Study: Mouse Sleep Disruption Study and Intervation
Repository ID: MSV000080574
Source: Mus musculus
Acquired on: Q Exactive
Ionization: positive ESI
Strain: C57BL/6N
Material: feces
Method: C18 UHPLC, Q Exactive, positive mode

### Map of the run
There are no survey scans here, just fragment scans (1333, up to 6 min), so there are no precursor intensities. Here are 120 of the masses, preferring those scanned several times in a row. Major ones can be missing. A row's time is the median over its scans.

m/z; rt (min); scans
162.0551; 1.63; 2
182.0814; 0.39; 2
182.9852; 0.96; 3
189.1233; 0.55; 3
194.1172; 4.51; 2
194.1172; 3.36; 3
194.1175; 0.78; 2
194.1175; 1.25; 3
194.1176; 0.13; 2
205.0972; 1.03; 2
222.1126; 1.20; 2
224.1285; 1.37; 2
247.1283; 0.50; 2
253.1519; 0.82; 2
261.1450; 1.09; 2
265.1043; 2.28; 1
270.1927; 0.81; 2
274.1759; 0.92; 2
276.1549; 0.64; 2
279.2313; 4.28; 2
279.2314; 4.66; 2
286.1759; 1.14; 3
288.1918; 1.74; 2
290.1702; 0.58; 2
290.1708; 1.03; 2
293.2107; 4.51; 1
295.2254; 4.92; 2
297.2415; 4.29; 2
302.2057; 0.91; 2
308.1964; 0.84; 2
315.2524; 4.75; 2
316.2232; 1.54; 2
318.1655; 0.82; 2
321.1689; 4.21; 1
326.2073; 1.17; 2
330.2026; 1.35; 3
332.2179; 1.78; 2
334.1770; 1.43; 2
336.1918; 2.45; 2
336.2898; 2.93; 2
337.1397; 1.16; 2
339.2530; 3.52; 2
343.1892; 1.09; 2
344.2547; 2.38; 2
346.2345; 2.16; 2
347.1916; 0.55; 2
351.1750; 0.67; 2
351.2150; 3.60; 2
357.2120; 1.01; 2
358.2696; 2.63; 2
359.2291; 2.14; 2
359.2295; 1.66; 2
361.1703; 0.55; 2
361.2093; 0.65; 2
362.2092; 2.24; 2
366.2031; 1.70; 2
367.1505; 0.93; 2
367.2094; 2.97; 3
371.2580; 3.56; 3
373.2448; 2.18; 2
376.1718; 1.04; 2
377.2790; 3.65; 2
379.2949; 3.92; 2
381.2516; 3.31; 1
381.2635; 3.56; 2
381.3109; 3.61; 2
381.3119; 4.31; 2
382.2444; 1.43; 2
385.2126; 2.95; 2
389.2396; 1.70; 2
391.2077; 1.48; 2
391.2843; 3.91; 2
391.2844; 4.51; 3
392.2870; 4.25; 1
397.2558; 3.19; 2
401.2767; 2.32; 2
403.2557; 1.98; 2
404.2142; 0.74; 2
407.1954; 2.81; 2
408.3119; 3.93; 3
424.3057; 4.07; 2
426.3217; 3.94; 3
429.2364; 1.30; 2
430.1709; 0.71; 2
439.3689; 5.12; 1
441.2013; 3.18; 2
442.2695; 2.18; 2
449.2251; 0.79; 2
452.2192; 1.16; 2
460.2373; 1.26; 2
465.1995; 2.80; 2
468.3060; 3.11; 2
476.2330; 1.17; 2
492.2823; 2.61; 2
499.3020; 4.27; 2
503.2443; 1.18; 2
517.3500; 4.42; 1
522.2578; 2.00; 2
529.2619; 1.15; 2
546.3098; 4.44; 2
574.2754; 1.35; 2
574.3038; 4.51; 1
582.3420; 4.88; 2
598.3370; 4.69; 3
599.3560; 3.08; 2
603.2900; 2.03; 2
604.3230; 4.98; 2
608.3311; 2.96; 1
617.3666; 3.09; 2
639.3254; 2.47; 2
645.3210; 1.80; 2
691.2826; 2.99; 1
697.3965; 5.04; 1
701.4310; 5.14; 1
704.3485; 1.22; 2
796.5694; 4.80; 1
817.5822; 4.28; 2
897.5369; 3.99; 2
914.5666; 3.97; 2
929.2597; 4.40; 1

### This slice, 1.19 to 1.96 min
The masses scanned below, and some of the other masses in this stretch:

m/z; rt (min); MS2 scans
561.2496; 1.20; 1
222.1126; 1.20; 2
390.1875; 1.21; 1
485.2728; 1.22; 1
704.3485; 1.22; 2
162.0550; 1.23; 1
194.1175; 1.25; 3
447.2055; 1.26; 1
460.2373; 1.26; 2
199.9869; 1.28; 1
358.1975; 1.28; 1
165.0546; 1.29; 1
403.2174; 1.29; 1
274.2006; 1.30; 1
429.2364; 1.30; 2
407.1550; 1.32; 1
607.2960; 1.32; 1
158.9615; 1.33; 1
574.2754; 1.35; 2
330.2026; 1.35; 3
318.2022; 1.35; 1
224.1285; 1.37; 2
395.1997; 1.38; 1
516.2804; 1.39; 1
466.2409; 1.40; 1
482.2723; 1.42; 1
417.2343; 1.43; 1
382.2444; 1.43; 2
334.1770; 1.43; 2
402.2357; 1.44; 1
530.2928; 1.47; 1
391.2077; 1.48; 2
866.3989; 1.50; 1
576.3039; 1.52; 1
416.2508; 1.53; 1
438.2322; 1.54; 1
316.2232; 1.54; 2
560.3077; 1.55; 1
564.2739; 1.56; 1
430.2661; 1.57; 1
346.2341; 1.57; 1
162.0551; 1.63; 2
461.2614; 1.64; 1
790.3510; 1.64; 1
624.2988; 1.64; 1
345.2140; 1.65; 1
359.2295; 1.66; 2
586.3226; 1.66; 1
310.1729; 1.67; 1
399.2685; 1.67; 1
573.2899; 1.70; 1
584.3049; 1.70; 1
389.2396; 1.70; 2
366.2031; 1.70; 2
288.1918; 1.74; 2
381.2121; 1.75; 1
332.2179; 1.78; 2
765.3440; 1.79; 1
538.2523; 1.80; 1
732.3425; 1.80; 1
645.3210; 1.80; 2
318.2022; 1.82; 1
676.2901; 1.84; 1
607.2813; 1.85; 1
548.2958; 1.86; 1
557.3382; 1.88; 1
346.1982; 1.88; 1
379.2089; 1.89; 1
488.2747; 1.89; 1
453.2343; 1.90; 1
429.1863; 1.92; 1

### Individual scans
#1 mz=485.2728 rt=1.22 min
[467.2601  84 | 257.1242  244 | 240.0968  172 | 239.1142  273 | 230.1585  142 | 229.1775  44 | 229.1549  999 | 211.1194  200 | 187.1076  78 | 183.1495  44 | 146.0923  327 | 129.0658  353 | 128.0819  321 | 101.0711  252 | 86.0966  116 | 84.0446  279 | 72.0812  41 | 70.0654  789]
Likely formula C21H36N6O7 ([M+H]+, ion C21H37N6O7+). Class: Polypeptides.
Structure candidates for C21H36N6O7 [M+H]+, most likely first:
CCC(C)C(NC(=O)C1CCCN1C(=O)C(CCC(N)=O)NC(=O)C(N)CCC(N)=O)C(=O)O (in silico), p=0.11
CC(C)CC(NC(=O)C1CCCN1C(=O)C(CCC(N)=O)NC(=O)C(N)CCC(N)=O)C(=O)O (in silico), p=0.06
something else, p=0.83
Peak formulas, by exact mass:
70.0654: C4H8N+
72.0812: C4H10N+
84.0446: C4H6NO+
86.0966: C5H12N+
101.0711: C4H9N2O+
128.0819: C5H10N3O+
129.0658: C5H9N2O2+
146.0923: C5H12N3O2+
183.1495: C10H19N2O+
187.1076: C8H15N2O3+
211.1194: C9H15N4O2+
229.1549: C11H21N2O3+
229.1775: C9H21N6O+
239.1142: C10H15N4O3+
257.1242: C10H17N4O4+
467.2601: C21H35N6O6+ (loss of H2O)

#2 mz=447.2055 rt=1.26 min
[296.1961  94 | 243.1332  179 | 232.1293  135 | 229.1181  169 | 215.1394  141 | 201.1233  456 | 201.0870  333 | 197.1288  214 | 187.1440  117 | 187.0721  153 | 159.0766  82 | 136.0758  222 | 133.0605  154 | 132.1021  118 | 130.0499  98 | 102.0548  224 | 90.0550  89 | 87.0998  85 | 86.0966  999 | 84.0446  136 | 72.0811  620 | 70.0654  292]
Likely formula C18H30N4O9 ([M+H]+, ion C18H31N4O9+). Class: Polypeptides.
Peak formulas, by exact mass:
70.0654: C4H8N+
72.0811: C4H10N+
84.0446: C4H6NO+
86.0966: C5H12N+
90.0550: C3H8NO2+
102.0548: C4H8NO2+
130.0499: C5H8NO3+
132.1021: C6H14NO2+
133.0605: C4H9N2O3+
136.0758: C8H10NO+
159.0766: C6H11N2O3+
187.0721: C7H11N2O4+
187.1440: C9H19N2O2+
197.1288: C10H17N2O2+
201.0870: C8H13N2O4+
201.1233: C9H17N2O3+
215.1394: C10H19N2O3+
229.1181: C10H17N2O4+
232.1293: C9H18N3O4+
243.1332: C11H19N2O4+
296.1961: C15H26N3O3+

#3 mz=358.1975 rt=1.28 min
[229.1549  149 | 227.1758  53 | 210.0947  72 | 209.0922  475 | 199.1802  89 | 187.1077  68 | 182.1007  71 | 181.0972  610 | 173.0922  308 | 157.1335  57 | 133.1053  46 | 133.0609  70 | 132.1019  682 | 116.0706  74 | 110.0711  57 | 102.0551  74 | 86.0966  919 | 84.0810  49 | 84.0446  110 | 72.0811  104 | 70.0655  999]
Likely formula C16H27N3O6 ([M+H]+, ion C16H28N3O6+). Class: Carboxylic acids and derivatives.
Structure candidates for C16H27N3O6 [M+H]+, most likely first:
Pro-Glu-Ile, CCC(C)C(NC(=O)C(CCC(=O)O)NC(=O)C1CCCN1)C(=O)O, p=0.12
Glu-Ile-Pro, CCC(C)C(NC(=O)C(N)CCC(=O)O)C(=O)N1CCCC1C(=O)O, p=0.03
something else, p=0.85
Peak formulas, by exact mass:
70.0655: C4H8N+
72.0811: C4H10N+
84.0446: C4H6NO+
84.0810: C5H10N+
86.0966: C5H12N+
102.0551: C4H8NO2+
110.0711: C5H8N3+
116.0706: C5H10NO2+
132.1019: C6H14NO2+
133.0609: C4H9N2O3+
157.1335: C8H17N2O+
173.0922: C7H13N2O3+
181.0972: C9H13N2O2+
187.1077: C8H15N2O3+
199.1802: C11H23N2O+
209.0922: C10H13N2O3+
227.1758: C12H23N2O2+
229.1549: C11H21N2O3+

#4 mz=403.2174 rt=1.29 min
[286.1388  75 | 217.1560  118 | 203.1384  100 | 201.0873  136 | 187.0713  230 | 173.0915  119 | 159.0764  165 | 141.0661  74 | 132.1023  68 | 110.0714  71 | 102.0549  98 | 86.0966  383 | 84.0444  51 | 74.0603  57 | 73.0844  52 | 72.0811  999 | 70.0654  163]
Likely formula C17H30N4O7 ([M+H]+, ion C17H31N4O7+). Class: Polypeptides.
Peak formulas, by exact mass:
70.0654: C4H8N+
72.0811: C4H10N+
74.0603: C3H8NO+
84.0444: C4H6NO+
86.0966: C5H12N+
102.0549: C4H8NO2+
110.0714: C5H8N3+
132.1023: C6H14NO2+
141.0661: C6H9N2O2+
159.0764: C6H11N2O3+
173.0915: C7H13N2O3+
187.0713: C7H11N2O4+
201.0873: C8H13N2O4+
203.1384: C9H19N2O3+
286.1388: C12H20N3O5+

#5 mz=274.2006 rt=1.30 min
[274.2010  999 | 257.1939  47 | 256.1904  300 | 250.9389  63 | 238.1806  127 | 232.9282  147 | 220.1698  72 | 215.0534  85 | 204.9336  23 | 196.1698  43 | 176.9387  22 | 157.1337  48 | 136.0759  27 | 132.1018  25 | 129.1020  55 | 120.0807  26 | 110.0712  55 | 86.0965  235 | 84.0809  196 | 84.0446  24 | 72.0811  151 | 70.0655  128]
Likely formula C14H27NO4 ([M+H]+, ion C14H28NO4+).
Peak formulas, by exact mass:
70.0655: C4H8N+
72.0811: C4H10N+
84.0446: C4H6NO+
84.0809: C5H10N+
86.0965: C5H12N+
132.1018: C6H14NO2+
136.0759: C8H10NO+
196.1698: C12H22NO+ (loss of C2H6O3)
220.1698: C14H22NO+ (loss of 3 H2O)
238.1806: C14H24NO2+ (loss of 2 H2O)
256.1904: C14H26NO3+ (loss of H2O)
274.2010: C14H28NO4+ precursor

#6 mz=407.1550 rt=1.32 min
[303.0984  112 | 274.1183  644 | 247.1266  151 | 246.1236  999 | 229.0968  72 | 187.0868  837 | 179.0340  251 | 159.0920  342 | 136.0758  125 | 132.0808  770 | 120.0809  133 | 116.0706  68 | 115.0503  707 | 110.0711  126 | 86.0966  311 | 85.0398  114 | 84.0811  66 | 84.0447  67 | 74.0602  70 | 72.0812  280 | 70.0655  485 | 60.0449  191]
Ion formula probably C18H23N4O7+.
Structure candidates for C18H22N4O7 [M+H]+, most likely first:
NC(CO)C(=O)NC(Cc1c[nH]c2ccccc12)C(=O)NC(CC(=O)O)C(=O)O, p=0.39
NC(Cc1c[nH]c2ccccc12)C(=O)NC(CO)C(=O)NC(CC(=O)O)C(=O)O, p=0.08
something else, p=0.53
Peak formulas, by exact mass:
60.0449: C2H6NO+
70.0655: C4H8N+
72.0812: C4H10N+
74.0602: C3H8NO+
84.0447: C4H6NO+
84.0811: C5H10N+
85.0398: C3H5N2O+
86.0966: C5H12N+
110.0711: C5H8N3+
115.0503: C4H7N2O2+
116.0706: C5H10NO2+
132.0808: C9H10N+
136.0758: C8H10NO+
159.0920: C10H11N2+
179.0340: C9H7O4+
187.0868: C11H11N2O+
229.0968: C13H13N2O2+
246.1236: C13H16N3O2+
274.1183: C14H16N3O3+
303.0984: C15H15N2O5+

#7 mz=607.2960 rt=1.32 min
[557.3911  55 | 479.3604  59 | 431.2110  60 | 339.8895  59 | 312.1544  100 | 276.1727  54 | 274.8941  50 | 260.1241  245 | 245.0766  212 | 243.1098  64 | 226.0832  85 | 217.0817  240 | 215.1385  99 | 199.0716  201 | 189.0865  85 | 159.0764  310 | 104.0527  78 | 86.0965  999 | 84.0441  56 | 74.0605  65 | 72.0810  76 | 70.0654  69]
Fragments with one fitting formula: 159.0764 C6H11N2O3+, 86.0965 C5H12N+, 84.0441 C4H6NO+, 74.0605 C3H8NO+, 72.0810 C4H10N+, 70.0654 C4H8N+. Often a marker: 86.0965 (leucine or isoleucine immonium); isomers are possible. No confident formula. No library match.

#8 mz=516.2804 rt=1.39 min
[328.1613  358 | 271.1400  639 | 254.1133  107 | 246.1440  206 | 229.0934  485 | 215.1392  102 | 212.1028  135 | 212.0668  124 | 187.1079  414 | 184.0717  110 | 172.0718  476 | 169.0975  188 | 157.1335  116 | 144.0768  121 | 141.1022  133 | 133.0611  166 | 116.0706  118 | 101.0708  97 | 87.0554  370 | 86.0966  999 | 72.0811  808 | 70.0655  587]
Likely formula C21H37N7O8 ([M+H]+, ion C21H38N7O8+). A better scan would help confirm this.
Peak formulas, by exact mass:
70.0655: C4H8N+
72.0811: C4H10N+
86.0966: C5H12N+
87.0554: C3H7N2O+
101.0708: C4H9N2O+
116.0706: C5H10NO2+
133.0611: C4H9N2O3+
141.1022: C7H13N2O+
144.0768: C5H10N3O2+
157.1335: C8H17N2O+
169.0975: C8H13N2O2+
172.0718: C6H10N3O3+
184.0717: C7H10N3O3+
187.1079: C8H15N2O3+
212.1028: C9H14N3O3+
215.1392: C10H19N2O3+
229.0934: C8H13N4O4+
246.1440: C10H20N3O4+
254.1133: C11H16N3O4+
328.1613: C13H22N5O5+

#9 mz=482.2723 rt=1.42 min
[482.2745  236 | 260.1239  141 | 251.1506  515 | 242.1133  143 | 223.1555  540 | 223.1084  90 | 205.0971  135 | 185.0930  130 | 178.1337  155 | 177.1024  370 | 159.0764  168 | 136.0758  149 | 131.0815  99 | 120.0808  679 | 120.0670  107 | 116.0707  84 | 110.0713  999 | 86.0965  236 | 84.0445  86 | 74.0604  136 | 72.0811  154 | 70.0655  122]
Fragments with one fitting formula: 159.0764 C6H11N2O3+, 136.0758 C8H10NO+, 131.0815 C5H11N2O2+, 116.0707 C5H10NO2+, 86.0965 C5H12N+, 84.0445 C4H6NO+, 74.0604 C3H8NO+, 72.0811 C4H10N+, 70.0655 C4H8N+. Often a marker: 86.0965 (leucine or isoleucine immonium); isomers are possible. No confident formula. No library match.

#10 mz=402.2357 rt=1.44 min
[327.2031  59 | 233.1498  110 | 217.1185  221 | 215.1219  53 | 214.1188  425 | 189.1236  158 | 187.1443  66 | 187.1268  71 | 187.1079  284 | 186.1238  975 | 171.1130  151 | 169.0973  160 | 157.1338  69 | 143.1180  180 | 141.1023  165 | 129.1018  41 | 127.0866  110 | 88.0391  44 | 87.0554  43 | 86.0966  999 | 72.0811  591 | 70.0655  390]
Likely formula C17H31N5O6 ([M+H]+, ion C17H32N5O6+). Class: Polypeptides.
Peak formulas, by exact mass:
70.0655: C4H8N+
72.0811: C4H10N+
86.0966: C5H12N+
87.0554: C3H7N2O+
88.0391: C3H6NO2+
127.0866: C6H11N2O+
129.1018: C6H13N2O+
141.1023: C7H13N2O+
143.1180: C7H15N2O+
157.1338: C8H17N2O+
169.0973: C8H13N2O2+
171.1130: C8H15N2O2+
186.1238: C8H16N3O2+
187.1079: C8H15N2O3+
187.1443: C9H19N2O2+
189.1236: C8H17N2O3+
214.1188: C9H16N3O3+
217.1185: C9H17N2O4+
233.1498: C10H21N2O4+
327.2031: C15H27N4O4+ (loss of C2H5NO2)

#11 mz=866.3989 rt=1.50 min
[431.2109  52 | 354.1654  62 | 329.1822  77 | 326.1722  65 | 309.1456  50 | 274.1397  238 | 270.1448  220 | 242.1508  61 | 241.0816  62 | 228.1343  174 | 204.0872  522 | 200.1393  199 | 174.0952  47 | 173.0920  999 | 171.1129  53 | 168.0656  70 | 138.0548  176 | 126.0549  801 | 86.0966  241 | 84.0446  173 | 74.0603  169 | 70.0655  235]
Ion formula probably C40H60N5O16+. Another ion of the same compound would help confirm this.
Peak formulas, by exact mass:
70.0655: C4H8N+
74.0603: C3H8NO+
84.0446: C4H6NO+
86.0966: C5H12N+
126.0549: C6H8NO2+
138.0548: C7H8NO2+
168.0656: C8H10NO3+
171.1129: C8H15N2O2+
173.0920: C7H13N2O3+
200.1393: C9H18N3O2+
228.1343: C10H18N3O3+
241.0816: C10H13N2O5+
242.1508: C11H20N3O3+
270.1448: C12H20N3O4+
274.1397: C11H20N3O5+
309.1456: C15H21N2O5+
326.1722: C15H24N3O5+
354.1654: C16H24N3O6+

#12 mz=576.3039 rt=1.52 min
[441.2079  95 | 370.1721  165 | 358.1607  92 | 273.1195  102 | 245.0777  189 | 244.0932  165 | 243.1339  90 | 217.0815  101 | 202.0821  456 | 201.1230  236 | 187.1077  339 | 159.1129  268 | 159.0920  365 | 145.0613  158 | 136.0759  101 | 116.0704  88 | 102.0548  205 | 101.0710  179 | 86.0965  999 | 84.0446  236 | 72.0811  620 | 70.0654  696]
Fragments with one fitting formula: 159.0920 C10H11N2+, 136.0759 C8H10NO+, 116.0704 C5H10NO2+, 102.0548 C4H8NO2+, 101.0710 C4H9N2O+, 86.0965 C5H12N+, 84.0446 C4H6NO+, 72.0811 C4H10N+, 70.0654 C4H8N+. Often a marker: 159.0920 (tryptophan immonium), 86.0965 (leucine or isoleucine immonium), 84.0446 (glutamate or glutamine fragment); isomers are possible. No confident formula. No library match.

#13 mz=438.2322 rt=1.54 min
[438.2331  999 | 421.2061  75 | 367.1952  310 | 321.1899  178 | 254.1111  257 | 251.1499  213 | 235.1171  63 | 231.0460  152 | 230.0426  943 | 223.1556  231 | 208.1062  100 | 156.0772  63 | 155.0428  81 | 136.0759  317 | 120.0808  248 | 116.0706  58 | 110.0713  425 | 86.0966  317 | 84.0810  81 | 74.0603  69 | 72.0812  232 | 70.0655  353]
Likely formula C18H33N5O6 ([M+Na]+, ion C18H33N5NaO6+). A better scan would help confirm this.
Peak formulas, by exact mass:
70.0655: C4H8N+
72.0812: C4H10N+
74.0603: C3H8NO+
84.0810: C5H10N+
86.0966: C5H12N+
110.0713: C5H8N3+
116.0706: C5H10NO2+
136.0759: C8H10NO+
155.0428: C4H8N2NaO3+
156.0772: C6H10N3O2+
208.1062: C8H15N3NaO2+
223.1556: C11H19N4O+
254.1111: C9H17N3NaO4+
321.1899: C14H26N4NaO3+
367.1952: C15H28N4NaO5+ (loss of C3H5NO)
421.2061: C18H30N4NaO6+ (loss of NH3)
438.2331: C18H33N5NaO6+ precursor

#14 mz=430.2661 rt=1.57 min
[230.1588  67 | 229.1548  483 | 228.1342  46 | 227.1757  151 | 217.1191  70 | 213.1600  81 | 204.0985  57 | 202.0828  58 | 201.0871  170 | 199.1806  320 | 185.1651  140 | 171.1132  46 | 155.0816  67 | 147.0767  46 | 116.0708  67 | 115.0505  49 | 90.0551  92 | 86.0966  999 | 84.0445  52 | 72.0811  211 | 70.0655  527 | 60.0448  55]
Likely formula C19H35N5O6 ([M+H]+, ion C19H36N5O6+). Class: Polypeptides.
Peak formulas, by exact mass:
60.0448: C2H6NO+
70.0655: C4H8N+
72.0811: C4H10N+
84.0445: C4H6NO+
86.0966: C5H12N+
90.0551: C3H8NO2+
115.0505: C4H7N2O2+
116.0708: C5H10NO2+
147.0767: C5H11N2O3+
155.0816: C7H11N2O2+
171.1132: C8H15N2O2+
185.1651: C10H21N2O+
199.1806: C11H23N2O+
201.0871: C8H13N2O4+
202.0828: C7H12N3O4+
204.0985: C7H14N3O4+
213.1600: C11H21N2O2+
217.1191: C9H17N2O4+
227.1757: C12H23N2O2+
228.1342: C10H18N3O3+
229.1548: C11H21N2O3+

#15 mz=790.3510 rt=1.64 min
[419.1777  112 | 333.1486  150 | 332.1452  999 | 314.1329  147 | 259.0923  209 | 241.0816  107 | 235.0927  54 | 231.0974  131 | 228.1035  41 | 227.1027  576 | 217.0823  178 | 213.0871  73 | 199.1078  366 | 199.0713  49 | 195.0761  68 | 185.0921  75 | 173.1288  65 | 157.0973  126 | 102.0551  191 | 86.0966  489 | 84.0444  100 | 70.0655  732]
Fragments with one fitting formula: 157.0973 C7H13N2O2+, 102.0551 C4H8NO2+, 86.0966 C5H12N+, 84.0444 C4H6NO+, 70.0655 C4H8N+. Often a marker: 86.0966 (leucine or isoleucine immonium), 70.0655 (proline immonium); isomers are possible. No confident formula. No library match.

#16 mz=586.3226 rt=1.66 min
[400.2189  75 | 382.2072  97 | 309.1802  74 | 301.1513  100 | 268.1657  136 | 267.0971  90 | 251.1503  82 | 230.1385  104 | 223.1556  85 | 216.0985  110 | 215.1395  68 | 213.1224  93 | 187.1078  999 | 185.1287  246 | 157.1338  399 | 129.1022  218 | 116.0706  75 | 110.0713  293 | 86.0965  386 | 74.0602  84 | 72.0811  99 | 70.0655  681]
Likely formula C25H43N7O9 ([M+H]+, ion C25H44N7O9+). Class: Polypeptides.
Peak formulas, by exact mass:
70.0655: C4H8N+
72.0811: C4H10N+
74.0602: C3H8NO+
86.0965: C5H12N+
110.0713: C5H8N3+
116.0706: C5H10NO2+
129.1022: C6H13N2O+
157.1338: C8H17N2O+
185.1287: C9H17N2O2+
187.1078: C8H15N2O3+
215.1395: C10H19N2O3+
223.1556: C11H19N4O+
230.1385: C11H20NO4+
267.0971: C12H15N2O5+
268.1657: C13H22N3O3+
301.1513: C12H21N4O5+
309.1802: C16H25N2O4+
400.2189: C17H30N5O6+

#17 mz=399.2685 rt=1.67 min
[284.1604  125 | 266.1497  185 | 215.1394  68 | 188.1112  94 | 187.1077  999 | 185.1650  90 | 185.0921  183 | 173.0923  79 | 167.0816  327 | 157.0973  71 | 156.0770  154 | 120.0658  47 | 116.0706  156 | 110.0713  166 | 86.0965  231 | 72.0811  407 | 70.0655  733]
Fragments with one fitting formula: 157.0973 C7H13N2O2+, 116.0706 C5H10NO2+, 86.0965 C5H12N+, 72.0811 C4H10N+, 70.0655 C4H8N+. Often a marker: 86.0965 (leucine or isoleucine immonium), 70.0655 (proline immonium); isomers are possible. No confident formula. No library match.

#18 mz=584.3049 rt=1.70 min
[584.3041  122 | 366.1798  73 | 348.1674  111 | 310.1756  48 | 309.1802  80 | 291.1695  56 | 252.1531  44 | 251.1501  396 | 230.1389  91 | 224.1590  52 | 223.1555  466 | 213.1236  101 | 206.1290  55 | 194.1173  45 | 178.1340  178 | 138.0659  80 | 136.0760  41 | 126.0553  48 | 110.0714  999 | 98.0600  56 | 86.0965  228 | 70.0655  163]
Ion formula probably C25H42N7O9+.
Peak formulas, by exact mass:
70.0655: C4H8N+
86.0965: C5H12N+
98.0600: C5H8NO+
110.0714: C5H8N3+
126.0553: C6H8NO2+
136.0760: C8H10NO+
138.0659: C6H8N3O+
178.1340: C10H16N3+
194.1173: C11H16NO2+
206.1290: C11H16N3O+
213.1236: C10H17N2O3+
223.1555: C11H19N4O+
291.1695: C16H23N2O3+
309.1802: C16H25N2O4+
310.1756: C15H24N3O4+
348.1674: C16H22N5O4+
584.3041: C25H42N7O9+ precursor

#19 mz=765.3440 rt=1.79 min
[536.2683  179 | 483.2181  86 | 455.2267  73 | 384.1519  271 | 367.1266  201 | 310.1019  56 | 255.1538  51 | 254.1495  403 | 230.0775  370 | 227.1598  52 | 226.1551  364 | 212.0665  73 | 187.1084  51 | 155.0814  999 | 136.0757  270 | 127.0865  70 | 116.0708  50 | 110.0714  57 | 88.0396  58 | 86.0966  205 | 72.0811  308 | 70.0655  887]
Fragments with one fitting formula: 116.0708 C5H10NO2+, 88.0396 C3H6NO2+, 86.0966 C5H12N+, 72.0811 C4H10N+, 70.0655 C4H8N+. Often a marker: 86.0966 (leucine or isoleucine immonium), 70.0655 (proline immonium); isomers are possible. No confident formula. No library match.

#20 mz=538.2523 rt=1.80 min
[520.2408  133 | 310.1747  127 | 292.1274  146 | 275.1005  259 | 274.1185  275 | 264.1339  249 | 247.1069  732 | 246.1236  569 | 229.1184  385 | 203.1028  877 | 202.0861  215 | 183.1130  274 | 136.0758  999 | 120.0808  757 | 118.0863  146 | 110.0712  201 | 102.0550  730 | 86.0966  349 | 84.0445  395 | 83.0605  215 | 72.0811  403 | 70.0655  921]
Likely formula C24H35N5O9 ([M+H]+, ion C24H36N5O9+). Class: Polypeptides.
Structure candidates for C24H35N5O9 [M+H]+, most likely first:
CC(C)C(NC(=O)C(CCC(=O)O)NC(=O)C(Cc1ccc(O)cc1)NC(=O)C(N)CCC(N)=O)C(=O)O (in silico), p=0.21
something else, p=0.79
Peak formulas, by exact mass:
70.0655: C4H8N+
72.0811: C4H10N+
83.0605: C4H7N2+
84.0445: C4H6NO+
86.0966: C5H12N+
102.0550: C4H8NO2+
110.0712: C5H8N3+
118.0863: C5H12NO2+
136.0758: C8H10NO+
183.1130: C9H15N2O2+
202.0861: C12H12NO2+
203.1028: C8H15N2O4+
229.1184: C10H17N2O4+
246.1236: C13H16N3O2+
247.1069: C13H15N2O3+
264.1339: C13H18N3O3+
274.1185: C14H16N3O3+
310.1747: C15H24N3O4+
520.2408: C24H34N5O8+ (loss of H2O)

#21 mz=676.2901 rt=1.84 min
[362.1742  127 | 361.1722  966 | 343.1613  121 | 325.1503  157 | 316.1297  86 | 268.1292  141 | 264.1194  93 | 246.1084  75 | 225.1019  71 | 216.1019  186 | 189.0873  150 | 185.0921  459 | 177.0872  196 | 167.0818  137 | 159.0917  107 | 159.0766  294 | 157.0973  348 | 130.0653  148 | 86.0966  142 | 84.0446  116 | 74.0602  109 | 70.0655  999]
Likely formula C30H41N7O11 ([M+H]+, ion C30H42N7O11+). Class: Polypeptides.
Peak formulas, by exact mass:
70.0655: C4H8N+
74.0602: C3H8NO+
84.0446: C4H6NO+
86.0966: C5H12N+
130.0653: C9H8N+
157.0973: C7H13N2O2+
159.0766: C6H11N2O3+
159.0917: C10H11N2+
167.0818: C8H11N2O2+
177.0872: C6H13N2O4+
185.0921: C8H13N2O3+
216.1019: C13H14NO2+
225.1019: C14H13N2O+

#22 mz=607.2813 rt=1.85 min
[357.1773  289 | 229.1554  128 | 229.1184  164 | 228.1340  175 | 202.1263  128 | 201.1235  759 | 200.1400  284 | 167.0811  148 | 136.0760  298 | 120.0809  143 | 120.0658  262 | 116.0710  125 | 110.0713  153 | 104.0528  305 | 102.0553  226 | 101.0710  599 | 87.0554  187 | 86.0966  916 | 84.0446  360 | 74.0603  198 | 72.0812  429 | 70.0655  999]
Fragments with one fitting formula: 136.0760 C8H10NO+, 116.0710 C5H10NO2+, 102.0553 C4H8NO2+, 101.0710 C4H9N2O+, 87.0554 C3H7N2O+, 86.0966 C5H12N+, 84.0446 C4H6NO+, 74.0603 C3H8NO+, 72.0812 C4H10N+, 70.0655 C4H8N+. Often a marker: 136.0760 (tyrosine immonium), 86.0966 (leucine or isoleucine immonium), 84.0446 (glutamate or glutamine fragment); isomers are possible. Formula candidates: C25H43N4O13+ 0.16. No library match.

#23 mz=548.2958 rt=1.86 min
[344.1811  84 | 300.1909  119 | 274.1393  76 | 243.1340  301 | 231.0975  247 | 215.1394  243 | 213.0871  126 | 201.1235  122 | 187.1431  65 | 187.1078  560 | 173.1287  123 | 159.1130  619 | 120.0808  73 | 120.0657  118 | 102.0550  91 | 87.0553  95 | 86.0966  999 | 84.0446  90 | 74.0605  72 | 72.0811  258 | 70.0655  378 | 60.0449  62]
Likely formula C23H41N5O10 ([M+H]+, ion C23H42N5O10+). Class: Carboxylic acids and derivatives.
Structure candidates for C23H41N5O10 [M+H]+, most likely first:
CC(C)CC(NC(=O)C(NC(=O)C(N)CO)C(C)C)C(=O)NC(CCC(=O)O)C(=O)NC(C(=O)O)C(C)O (in silico), p=0.14
something else, p=0.86
Peak formulas, by exact mass:
60.0449: C2H6NO+
70.0655: C4H8N+
72.0811: C4H10N+
74.0605: C3H8NO+
84.0446: C4H6NO+
86.0966: C5H12N+
87.0553: C3H7N2O+
102.0550: C4H8NO2+
159.1130: C7H15N2O2+
173.1287: C8H17N2O2+
187.1078: C8H15N2O3+
201.1235: C9H17N2O3+
213.0871: C9H13N2O4+
215.1394: C10H19N2O3+
231.0975: C9H15N2O5+
243.1340: C11H19N2O4+
274.1393: C11H20N3O5+
300.1909: C14H26N3O4+
344.1811: C15H26N3O6+

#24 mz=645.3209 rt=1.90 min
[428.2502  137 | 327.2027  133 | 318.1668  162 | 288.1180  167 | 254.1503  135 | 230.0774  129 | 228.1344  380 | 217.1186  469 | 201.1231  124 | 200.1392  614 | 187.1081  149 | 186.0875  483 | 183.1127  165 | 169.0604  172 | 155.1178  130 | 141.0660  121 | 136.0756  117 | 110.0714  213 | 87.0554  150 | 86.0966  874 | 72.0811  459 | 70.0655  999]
Fragments with one fitting formula: 169.0604 C7H9N2O3+, 141.0660 C6H9N2O2+, 87.0554 C3H7N2O+, 86.0966 C5H12N+, 72.0811 C4H10N+, 70.0655 C4H8N+. Often a marker: 86.0966 (leucine or isoleucine immonium), 70.0655 (proline immonium); isomers are possible. No confident formula. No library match.

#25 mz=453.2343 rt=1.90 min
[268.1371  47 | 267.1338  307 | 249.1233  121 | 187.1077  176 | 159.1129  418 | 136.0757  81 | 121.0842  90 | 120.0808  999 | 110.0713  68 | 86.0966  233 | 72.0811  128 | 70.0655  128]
Likely formula C21H32N4O7 ([M+H]+, ion C21H33N4O7+).
Structure candidates for C21H32N4O7 [M+H]+, most likely first:
CC(C)C(NC(=O)C(N)CO)C(=O)NC(Cc1ccccc1)C(=O)NC(C(=O)O)C(C)O (in silico), p=0.13
something else, p=0.87
Peak formulas, by exact mass:
70.0655: C4H8N+
72.0811: C4H10N+
86.0966: C5H12N+
110.0713: C5H8N3+
136.0757: C8H10NO+
159.1129: C7H15N2O2+
187.1077: C8H15N2O3+
249.1233: C13H17N2O3+
267.1338: C13H19N2O4+

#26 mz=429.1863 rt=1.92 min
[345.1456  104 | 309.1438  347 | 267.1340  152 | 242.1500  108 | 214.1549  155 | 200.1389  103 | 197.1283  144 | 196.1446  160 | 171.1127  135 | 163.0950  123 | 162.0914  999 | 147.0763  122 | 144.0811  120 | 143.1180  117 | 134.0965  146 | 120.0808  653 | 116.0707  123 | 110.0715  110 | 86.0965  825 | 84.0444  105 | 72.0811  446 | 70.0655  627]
Losses from the precursor: C6H10O5 to 267.1340. Fragments with one fitting formula: 147.0763 C5H11N2O3+, 144.0811 C10H10N+, 143.1180 C7H15N2O+, 134.0965 C9H12N+, 116.0707 C5H10NO2+, 86.0965 C5H12N+, 84.0444 C4H6NO+, 72.0811 C4H10N+, 70.0655 C4H8N+. Often a marker: 86.0965 (leucine or isoleucine immonium), 70.0655 (proline immonium); isomers are possible. No confident formula. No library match.

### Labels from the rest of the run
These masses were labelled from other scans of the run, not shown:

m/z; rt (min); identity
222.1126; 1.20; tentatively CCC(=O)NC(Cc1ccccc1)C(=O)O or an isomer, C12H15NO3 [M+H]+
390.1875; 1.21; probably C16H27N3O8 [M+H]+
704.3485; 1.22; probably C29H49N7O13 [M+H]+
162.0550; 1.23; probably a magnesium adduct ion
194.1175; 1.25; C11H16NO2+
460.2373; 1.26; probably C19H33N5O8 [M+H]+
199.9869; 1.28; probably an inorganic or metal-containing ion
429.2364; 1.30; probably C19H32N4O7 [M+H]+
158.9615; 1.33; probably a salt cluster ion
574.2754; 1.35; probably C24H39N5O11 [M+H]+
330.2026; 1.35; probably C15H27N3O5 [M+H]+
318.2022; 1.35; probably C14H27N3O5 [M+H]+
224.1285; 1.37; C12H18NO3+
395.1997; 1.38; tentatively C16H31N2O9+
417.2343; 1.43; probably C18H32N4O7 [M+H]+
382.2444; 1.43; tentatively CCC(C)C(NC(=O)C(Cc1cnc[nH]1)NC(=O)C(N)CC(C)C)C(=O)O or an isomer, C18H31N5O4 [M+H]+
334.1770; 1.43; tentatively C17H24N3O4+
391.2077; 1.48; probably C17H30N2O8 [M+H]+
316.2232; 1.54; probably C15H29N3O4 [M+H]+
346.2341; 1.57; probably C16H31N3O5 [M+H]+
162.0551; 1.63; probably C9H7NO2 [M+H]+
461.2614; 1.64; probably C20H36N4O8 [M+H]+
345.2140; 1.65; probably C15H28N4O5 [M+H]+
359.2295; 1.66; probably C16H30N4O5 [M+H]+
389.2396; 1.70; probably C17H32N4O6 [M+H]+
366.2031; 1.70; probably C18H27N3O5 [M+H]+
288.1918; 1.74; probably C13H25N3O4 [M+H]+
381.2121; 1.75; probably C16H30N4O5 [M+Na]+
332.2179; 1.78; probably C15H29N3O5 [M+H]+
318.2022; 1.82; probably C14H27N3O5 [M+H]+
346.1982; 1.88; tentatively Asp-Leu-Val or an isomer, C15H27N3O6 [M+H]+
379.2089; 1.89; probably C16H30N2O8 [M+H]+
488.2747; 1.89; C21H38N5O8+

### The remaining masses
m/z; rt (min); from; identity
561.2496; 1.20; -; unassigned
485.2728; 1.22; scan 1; probably C21H36N6O7 [M+H]+
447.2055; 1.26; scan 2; probably C18H30N4O9 [M+H]+
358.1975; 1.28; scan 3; probably C16H27N3O6 [M+H]+
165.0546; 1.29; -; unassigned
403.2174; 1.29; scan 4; probably C17H30N4O7 [M+H]+
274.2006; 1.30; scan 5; probably C14H27NO4 [M+H]+
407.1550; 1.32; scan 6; tentatively C18H23N4O7+
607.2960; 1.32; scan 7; unassigned
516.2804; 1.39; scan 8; probably C21H37N7O8 [M+H]+
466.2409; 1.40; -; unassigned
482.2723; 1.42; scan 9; unassigned
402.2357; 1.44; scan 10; probably C17H31N5O6 [M+H]+
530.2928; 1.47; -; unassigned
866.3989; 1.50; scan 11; tentatively C40H60N5O16+
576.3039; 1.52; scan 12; unassigned
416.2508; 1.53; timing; probably [M+H]+ of the molecule that gives 438.2322 (C18H33N5O6)
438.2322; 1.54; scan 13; probably C18H33N5O6 [M+Na]+
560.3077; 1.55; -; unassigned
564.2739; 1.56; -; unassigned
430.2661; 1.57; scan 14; probably C19H35N5O6 [M+H]+
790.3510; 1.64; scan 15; unassigned
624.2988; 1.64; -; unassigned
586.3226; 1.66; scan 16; probably C25H43N7O9 [M+H]+
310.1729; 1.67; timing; probably [M+Na]+ of the molecule that gives 288.1918 (C13H25N3O4)
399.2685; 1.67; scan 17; unassigned
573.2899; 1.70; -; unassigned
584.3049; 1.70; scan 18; tentatively C25H42N7O9+
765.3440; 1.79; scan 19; unassigned
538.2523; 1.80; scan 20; probably C24H35N5O9 [M+H]+
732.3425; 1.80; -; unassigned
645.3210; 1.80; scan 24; unassigned
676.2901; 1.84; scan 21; probably C30H41N7O11 [M+H]+
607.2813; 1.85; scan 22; unassigned
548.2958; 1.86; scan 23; probably C23H41N5O10 [M+H]+
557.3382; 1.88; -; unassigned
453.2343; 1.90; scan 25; probably C21H32N4O7 [M+H]+
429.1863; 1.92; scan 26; unassigned

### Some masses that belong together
- At 1.54 min, 2 masses probably come from one molecule, C18H33N5O6: 438.2322 [M+Na]+ and 416.2508 [M+H]+.
- At 1.74 min, 2 masses probably come from one molecule, C13H25N3O4: 288.1918 [M+H]+ and 310.1729 [M+Na]+.